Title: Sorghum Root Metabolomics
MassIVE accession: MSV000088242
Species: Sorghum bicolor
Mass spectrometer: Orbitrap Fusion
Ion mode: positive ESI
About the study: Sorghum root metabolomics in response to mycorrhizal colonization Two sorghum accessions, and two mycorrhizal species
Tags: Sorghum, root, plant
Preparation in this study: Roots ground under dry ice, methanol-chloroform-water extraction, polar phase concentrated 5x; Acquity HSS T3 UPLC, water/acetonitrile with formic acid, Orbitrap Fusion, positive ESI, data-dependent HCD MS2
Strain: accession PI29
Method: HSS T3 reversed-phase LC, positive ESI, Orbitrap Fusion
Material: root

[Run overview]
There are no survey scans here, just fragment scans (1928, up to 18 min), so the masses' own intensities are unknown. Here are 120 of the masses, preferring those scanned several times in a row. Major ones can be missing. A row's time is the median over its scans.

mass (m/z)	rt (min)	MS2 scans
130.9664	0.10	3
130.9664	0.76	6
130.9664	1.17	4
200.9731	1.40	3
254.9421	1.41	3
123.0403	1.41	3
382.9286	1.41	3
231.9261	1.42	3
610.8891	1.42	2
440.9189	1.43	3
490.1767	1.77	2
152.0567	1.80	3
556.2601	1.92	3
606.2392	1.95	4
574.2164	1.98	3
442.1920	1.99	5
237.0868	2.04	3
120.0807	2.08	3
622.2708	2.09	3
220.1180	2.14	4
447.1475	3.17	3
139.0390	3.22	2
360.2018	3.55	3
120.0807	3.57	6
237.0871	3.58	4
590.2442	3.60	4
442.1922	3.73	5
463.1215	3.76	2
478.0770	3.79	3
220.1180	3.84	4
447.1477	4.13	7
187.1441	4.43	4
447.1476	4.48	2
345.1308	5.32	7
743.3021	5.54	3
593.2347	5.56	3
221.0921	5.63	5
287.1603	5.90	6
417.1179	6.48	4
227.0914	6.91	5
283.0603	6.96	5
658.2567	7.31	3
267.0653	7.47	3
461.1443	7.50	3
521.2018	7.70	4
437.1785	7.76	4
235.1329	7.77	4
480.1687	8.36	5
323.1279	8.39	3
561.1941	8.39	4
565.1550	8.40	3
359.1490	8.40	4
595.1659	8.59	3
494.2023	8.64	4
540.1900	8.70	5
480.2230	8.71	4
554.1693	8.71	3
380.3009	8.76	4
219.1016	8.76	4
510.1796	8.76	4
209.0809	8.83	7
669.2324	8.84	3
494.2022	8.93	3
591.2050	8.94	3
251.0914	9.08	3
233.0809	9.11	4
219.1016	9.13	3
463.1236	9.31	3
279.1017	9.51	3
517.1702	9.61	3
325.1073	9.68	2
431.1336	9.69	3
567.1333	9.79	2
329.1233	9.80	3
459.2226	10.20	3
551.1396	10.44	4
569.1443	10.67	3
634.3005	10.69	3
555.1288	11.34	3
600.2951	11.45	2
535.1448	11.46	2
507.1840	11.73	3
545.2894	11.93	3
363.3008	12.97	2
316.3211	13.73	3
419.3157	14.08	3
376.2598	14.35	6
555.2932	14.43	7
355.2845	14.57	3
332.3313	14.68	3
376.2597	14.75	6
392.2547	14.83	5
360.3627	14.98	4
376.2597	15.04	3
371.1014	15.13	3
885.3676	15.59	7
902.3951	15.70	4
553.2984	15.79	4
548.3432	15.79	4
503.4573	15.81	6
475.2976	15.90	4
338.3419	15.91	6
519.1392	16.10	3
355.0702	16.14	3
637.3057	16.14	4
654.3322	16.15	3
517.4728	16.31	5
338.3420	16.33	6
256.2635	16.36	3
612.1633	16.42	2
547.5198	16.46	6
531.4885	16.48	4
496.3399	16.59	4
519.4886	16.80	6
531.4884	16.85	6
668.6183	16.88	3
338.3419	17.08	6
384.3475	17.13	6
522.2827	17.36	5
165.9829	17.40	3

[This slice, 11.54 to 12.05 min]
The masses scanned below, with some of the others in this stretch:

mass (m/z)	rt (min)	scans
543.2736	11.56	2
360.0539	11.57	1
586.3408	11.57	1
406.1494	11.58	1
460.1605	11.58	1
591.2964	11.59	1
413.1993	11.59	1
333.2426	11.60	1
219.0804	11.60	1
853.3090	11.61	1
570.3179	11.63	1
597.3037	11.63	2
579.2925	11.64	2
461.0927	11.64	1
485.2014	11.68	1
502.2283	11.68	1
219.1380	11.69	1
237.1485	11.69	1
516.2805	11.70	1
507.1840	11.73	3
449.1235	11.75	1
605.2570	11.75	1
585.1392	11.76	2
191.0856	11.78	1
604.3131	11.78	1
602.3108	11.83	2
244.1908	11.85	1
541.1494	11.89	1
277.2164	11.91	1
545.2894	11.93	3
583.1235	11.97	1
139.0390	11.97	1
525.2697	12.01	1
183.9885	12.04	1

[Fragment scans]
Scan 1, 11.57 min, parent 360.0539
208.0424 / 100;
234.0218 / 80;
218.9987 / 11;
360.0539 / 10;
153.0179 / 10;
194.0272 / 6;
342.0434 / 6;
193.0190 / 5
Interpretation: Fragments: 234.0218 C11H8NO3S+, 208.0424 C10H10NO2S+. C17H14NO6S+; most likely C17H13NO6S as [M+H]+. No structure assigned.

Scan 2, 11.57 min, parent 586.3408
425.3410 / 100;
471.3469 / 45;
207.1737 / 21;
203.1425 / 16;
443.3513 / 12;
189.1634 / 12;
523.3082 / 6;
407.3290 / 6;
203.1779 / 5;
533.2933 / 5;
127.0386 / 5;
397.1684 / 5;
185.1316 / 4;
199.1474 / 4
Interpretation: Fragment formulas: 425.3410 C29H45O2+, 207.1737 C14H23O+. C30H52NO8S+; most likely C30H48O8S as [M+NH4]+. No structure assigned.

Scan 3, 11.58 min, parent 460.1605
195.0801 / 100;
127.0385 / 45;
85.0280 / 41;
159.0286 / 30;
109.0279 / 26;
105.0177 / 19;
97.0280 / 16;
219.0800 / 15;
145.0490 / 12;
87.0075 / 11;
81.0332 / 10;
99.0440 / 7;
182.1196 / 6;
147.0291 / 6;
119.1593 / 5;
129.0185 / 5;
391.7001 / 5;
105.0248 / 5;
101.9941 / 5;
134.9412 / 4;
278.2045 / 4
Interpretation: Fragment formulas: 195.0801 C14H11O+, 127.0385 C6H7O3+, 85.0280 C4H5O2+. Precursor ion composition C23H26NO9+; no structure assigned.

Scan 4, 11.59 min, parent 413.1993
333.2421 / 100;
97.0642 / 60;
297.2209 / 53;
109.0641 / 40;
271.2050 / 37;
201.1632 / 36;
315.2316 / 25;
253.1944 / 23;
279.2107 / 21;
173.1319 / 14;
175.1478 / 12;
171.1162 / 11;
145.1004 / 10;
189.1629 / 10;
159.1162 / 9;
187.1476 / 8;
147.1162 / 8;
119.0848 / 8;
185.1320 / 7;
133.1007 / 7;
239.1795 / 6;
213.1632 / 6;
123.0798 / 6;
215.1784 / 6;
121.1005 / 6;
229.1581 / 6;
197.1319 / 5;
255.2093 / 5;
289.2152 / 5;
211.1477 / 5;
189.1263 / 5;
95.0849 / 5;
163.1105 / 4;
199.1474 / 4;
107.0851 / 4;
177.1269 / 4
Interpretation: Fragment formulas: 333.2421 C21H33O3+, 109.0641 C7H9O+, 97.0642 C6H9O+. C21H33O6S+; most likely C21H32O6S as [M+H]+. No structure assigned.

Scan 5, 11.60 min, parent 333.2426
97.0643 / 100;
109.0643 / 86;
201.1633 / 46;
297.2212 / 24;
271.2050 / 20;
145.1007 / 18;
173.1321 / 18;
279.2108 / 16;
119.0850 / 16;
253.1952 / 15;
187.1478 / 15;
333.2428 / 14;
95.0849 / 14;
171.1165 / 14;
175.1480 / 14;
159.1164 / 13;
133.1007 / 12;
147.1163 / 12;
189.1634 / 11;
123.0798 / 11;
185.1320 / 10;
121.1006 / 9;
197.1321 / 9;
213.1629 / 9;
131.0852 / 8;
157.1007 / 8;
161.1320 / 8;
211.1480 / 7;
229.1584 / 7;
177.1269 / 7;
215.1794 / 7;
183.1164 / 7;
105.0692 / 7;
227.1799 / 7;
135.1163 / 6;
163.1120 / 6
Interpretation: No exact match. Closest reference: 17alpha-hydroxyprogesterone, CC(=O)C1(O)CCC2C3CC=C4CC(=O)CCC4(C)C3CCC21C ([M+H]+ 331.2268), shifted by +2.0157 (+H2). So [M+H]+ of C21H32O3. Probably two more hydrogens (a reduced form); the site is not known. The link is tentative.

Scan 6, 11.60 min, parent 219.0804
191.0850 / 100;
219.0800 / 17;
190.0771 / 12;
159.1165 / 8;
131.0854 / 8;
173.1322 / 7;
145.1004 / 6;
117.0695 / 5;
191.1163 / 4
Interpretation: Ion formula C16H11O+; adduct and structure open.

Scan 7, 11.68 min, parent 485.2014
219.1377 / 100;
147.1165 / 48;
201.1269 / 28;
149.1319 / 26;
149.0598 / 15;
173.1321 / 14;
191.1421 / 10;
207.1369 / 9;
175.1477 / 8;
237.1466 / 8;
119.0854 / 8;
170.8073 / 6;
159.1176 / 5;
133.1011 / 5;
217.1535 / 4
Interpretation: Fragments: 219.1377 C14H19O2+, 201.1269 C14H17O+, 149.1319 C11H17+, 147.1165 C11H15+. Ion formula C23H33O11+; adduct and structure open.

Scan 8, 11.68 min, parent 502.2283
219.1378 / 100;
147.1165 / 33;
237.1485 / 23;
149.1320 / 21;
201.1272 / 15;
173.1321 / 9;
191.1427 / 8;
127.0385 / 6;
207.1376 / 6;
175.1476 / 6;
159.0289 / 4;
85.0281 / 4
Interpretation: Peaks explained: 237.1485 C14H21O3+, 219.1378 C14H19O2+, 149.1320 C11H17+, 147.1165 C11H15+. C23H36NO11+; most likely C23H32O11 as [M+NH4]+. No structure assigned.

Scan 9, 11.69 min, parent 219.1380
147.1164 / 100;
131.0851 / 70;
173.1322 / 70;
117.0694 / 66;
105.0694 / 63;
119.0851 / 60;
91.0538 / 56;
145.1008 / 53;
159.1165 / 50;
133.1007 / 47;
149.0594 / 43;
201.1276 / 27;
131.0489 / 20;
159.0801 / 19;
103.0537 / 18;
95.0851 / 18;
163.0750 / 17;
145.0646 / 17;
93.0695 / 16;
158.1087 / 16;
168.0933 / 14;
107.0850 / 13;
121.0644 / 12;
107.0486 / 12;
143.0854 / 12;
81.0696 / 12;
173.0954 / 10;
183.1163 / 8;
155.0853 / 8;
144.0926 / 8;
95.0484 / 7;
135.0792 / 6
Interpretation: Peaks explained: 173.1322 C13H17+, 147.1164 C11H15+, 131.0851 C10H11+. Ion formula C14H19O2+; adduct and structure open.

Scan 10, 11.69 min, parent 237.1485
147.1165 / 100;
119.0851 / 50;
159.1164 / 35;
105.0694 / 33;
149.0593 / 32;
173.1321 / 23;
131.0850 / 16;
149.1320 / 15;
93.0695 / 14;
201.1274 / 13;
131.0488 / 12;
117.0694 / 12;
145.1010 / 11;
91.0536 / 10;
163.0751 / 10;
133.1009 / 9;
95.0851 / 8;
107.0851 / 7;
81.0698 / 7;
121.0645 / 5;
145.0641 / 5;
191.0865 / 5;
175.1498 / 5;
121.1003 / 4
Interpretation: Assigned ions: 173.1321 C13H17+, 159.1164 C12H15+, 149.0593 C9H9O2+, 147.1165 C11H15+, 119.0851 C9H11+, 105.0694 C8H9+. C14H21O3+; most likely C14H20O3 as [M+H]+. No structure assigned.

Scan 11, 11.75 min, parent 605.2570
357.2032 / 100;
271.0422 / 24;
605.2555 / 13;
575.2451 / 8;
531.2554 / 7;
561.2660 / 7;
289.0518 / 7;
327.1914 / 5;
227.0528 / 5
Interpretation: Fragment formulas: 357.2032 C20H30NaO4+, 271.0422 C9H12NaO8+. C29H42NaO12+; most likely C29H42O12 as [M+Na]+. No structure assigned. Likely class: Prenol lipids.

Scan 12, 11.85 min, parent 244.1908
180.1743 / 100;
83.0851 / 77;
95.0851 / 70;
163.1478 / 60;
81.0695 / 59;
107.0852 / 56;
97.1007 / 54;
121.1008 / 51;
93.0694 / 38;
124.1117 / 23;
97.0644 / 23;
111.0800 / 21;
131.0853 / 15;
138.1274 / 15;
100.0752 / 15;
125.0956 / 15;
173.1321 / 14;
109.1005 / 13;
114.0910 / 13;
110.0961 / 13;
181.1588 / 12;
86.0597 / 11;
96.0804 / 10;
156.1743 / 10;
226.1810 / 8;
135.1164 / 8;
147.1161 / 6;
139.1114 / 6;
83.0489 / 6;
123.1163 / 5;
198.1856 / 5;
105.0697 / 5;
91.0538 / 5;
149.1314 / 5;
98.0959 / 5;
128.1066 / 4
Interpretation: Fragment formulas: 180.1743 C12H22N+, 95.0851 C7H11+, 83.0851 C6H11+. Ion formula C13H26NO3+; adduct and structure open.

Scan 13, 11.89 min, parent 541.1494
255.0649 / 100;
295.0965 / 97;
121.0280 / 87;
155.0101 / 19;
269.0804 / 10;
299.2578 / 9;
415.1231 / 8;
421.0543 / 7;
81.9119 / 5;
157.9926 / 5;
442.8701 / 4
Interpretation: Level 4: C23H26ClFN4O8 | [M+H]+.

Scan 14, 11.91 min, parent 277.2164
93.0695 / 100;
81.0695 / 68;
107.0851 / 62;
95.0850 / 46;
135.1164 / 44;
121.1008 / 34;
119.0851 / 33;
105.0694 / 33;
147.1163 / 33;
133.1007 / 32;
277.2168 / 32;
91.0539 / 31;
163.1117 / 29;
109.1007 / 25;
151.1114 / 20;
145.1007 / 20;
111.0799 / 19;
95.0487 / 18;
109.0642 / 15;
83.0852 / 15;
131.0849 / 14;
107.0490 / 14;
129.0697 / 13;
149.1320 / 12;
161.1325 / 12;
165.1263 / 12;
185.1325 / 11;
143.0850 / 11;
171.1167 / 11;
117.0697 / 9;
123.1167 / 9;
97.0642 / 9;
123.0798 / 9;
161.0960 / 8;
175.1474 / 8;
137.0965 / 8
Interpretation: Fragments: 135.1164 C10H15+, 121.1008 C9H13+, 107.0851 C8H11+, 95.0850 C7H11+, 93.0695 C7H9+, 81.0695 C6H9+. Ion formula C18H29O2+; adduct and structure open.

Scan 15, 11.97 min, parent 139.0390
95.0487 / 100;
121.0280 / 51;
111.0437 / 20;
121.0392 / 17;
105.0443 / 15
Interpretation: Fragments: 121.0280 C7H5O2+, 111.0437 C6H7O2+, 95.0487 C6H7O+. C7H7O3+; most likely C7H6O3 as [M+H]+. No structure assigned.
Structure candidates for C7H6O3 [M+H]+, most likely first: 4-Hydroxybenzoic acid, O=C(O)c1ccc(O)cc1 20%; 3-hydroxybenzoic acid, O=C(O)c1cccc(O)c1 12%; Salicylic acid, O=C(O)c1ccccc1O 3%; none of these 65%

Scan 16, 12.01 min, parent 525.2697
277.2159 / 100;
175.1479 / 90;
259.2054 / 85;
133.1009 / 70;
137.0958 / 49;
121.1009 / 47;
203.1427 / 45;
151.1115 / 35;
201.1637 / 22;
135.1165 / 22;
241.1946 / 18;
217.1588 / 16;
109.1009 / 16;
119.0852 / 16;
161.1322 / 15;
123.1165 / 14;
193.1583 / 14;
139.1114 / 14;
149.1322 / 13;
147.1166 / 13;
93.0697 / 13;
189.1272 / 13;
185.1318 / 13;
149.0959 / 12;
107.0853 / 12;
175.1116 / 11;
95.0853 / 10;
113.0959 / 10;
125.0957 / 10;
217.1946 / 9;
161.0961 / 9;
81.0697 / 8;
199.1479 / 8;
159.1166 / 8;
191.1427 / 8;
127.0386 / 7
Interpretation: Ion formula C27H41O10+; adduct and structure open.

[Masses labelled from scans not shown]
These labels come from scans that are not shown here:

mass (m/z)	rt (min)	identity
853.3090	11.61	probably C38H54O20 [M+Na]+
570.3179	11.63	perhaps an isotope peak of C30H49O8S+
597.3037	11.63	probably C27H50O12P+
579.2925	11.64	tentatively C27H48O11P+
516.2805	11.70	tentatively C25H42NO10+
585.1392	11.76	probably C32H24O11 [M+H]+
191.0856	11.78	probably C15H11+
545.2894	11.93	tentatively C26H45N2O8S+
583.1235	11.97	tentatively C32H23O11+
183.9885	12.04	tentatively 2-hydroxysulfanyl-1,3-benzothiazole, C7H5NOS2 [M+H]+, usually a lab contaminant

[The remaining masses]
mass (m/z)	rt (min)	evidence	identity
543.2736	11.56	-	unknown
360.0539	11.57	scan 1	probably C17H13NO6S [M+H]+
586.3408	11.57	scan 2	probably C30H48O8S [M+NH4]+
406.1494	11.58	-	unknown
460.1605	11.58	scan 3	C23H26NO9+
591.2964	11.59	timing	probably [M+Na]+ of the molecule that gives 586.3408 (C30H48O8S)
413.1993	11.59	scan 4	probably C21H32O6S [M+H]+
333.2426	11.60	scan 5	probably C21H32O3 [M+H]+
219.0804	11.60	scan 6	C16H11O+
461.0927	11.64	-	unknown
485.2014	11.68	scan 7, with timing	probably [M+H]+ of the molecule that gives 502.2283 (C23H32O11)
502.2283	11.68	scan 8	probably C23H32O11 [M+NH4]+
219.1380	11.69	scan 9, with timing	probably [M+H-H2O]+ of the molecule that gives 237.1485 (C14H20O3)
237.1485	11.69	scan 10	probably C14H20O3 [M+H]+
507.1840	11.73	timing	probably [M+Na]+ of the molecule that gives 502.2283 (C23H32O11)
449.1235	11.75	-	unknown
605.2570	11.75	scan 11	probably C29H42O12 [M+Na]+
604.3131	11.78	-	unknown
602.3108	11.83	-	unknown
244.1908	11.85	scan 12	C13H26NO3+
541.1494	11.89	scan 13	probably C23H26ClFN4O8 [M+H]+
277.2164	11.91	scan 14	C18H29O2+
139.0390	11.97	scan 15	probably C7H6O3 [M+H]+
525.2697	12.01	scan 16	C27H41O10+

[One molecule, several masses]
- At 11.57 min, 2 masses probably come from one molecule, C30H48O8S: 586.3408 [M+NH4]+ and 591.2964 [M+Na]+.
- At 11.68 min, 3 masses probably come from one molecule, C23H32O11: 502.2283 [M+NH4]+, 485.2014 [M+H]+ and 507.1840 [M+Na]+.
- At 11.69 min, 2 masses probably come from one molecule, C14H20O3: 237.1485 [M+H]+ and 219.1380 [M+H-H2O]+.